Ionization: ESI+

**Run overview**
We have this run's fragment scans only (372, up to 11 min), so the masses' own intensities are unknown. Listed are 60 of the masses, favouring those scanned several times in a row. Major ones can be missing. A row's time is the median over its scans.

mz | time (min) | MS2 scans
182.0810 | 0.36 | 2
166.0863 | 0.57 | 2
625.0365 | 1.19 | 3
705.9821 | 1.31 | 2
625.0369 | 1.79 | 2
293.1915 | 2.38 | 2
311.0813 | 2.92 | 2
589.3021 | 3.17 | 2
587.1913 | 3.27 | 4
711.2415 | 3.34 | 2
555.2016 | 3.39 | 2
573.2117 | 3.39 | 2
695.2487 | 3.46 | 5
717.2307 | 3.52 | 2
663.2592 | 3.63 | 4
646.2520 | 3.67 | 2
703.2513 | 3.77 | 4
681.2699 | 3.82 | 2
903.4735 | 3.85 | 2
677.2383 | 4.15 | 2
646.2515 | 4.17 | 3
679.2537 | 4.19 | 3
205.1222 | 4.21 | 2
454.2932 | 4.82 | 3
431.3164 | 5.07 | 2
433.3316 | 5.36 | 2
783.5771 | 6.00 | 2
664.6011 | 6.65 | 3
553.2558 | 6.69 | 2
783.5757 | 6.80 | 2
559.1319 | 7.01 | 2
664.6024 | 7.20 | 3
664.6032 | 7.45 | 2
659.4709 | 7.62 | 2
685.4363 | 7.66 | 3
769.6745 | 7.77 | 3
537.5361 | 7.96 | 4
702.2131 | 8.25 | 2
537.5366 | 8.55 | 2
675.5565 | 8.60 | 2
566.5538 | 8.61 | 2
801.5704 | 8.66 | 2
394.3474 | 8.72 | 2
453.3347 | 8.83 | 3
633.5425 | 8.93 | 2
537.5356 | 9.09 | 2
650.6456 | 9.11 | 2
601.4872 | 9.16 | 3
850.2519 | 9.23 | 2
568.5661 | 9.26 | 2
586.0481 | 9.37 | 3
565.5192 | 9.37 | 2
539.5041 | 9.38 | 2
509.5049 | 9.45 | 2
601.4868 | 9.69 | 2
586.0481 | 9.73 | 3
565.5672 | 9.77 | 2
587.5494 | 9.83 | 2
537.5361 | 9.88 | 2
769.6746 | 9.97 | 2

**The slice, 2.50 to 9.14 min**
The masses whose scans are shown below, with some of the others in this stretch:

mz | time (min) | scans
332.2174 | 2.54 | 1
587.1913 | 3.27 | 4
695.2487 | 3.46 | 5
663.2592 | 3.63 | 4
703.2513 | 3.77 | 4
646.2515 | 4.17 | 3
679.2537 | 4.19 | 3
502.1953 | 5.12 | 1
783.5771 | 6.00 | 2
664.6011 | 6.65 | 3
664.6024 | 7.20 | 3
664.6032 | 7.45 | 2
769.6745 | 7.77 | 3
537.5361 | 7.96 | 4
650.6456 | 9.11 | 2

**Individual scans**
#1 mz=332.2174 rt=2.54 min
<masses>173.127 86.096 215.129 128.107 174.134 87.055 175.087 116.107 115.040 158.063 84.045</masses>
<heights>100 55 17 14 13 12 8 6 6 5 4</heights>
The ion is C15H30N3O5+.

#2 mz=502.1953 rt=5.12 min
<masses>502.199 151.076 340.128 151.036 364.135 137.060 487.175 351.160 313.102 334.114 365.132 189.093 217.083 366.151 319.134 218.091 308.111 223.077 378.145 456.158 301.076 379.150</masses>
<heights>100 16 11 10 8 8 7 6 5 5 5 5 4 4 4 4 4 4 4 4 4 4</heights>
Fragments with one fitting formula: 151.076 C9H11O2+, 137.060 C8H9O2+.

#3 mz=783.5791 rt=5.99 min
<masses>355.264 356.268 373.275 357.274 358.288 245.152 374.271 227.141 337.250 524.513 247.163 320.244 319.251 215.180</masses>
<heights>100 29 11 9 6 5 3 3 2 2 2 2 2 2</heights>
Tentative composition C48H79O8+. This scan alone may not settle the call.
Peak assignments: 355.264 = C24H35O2+; 373.275 = C24H37O3+

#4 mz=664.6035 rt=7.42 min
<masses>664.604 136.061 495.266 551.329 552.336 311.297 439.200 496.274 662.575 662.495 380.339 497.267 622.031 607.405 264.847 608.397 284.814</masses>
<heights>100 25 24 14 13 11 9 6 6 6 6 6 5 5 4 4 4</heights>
Tentative composition C45H78NO2+. This spectrum alone may not be enough to confirm it.

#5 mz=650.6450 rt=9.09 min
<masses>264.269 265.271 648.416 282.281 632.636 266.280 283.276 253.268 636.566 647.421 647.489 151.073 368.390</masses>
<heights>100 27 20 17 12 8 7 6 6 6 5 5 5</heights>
Tentatively the lipid Cer 42:1;O2 (C42H83NO3, [M+H]+). This scan alone may not settle the call.
Peak assignments: 264.269 = C18H34N+; 368.390 = C24H50NO+; 632.636 = C42H82NO2+ (loss of H2O)

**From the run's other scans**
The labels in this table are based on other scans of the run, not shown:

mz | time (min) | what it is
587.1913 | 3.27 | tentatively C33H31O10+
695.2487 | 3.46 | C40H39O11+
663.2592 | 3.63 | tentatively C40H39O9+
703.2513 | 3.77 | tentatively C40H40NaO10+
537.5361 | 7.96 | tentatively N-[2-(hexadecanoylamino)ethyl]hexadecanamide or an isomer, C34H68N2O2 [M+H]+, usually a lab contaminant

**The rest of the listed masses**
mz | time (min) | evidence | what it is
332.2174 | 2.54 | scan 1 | probably C15H30N3O5+
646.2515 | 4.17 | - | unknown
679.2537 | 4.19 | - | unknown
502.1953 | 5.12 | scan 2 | unknown
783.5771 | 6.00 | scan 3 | tentatively C48H79O8+
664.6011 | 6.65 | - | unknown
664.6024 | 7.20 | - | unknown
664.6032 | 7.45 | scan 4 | tentatively C45H78NO2+
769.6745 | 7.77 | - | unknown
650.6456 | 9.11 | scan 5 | tentatively Cer 42:1;O2, C42H83NO3 [M+H]+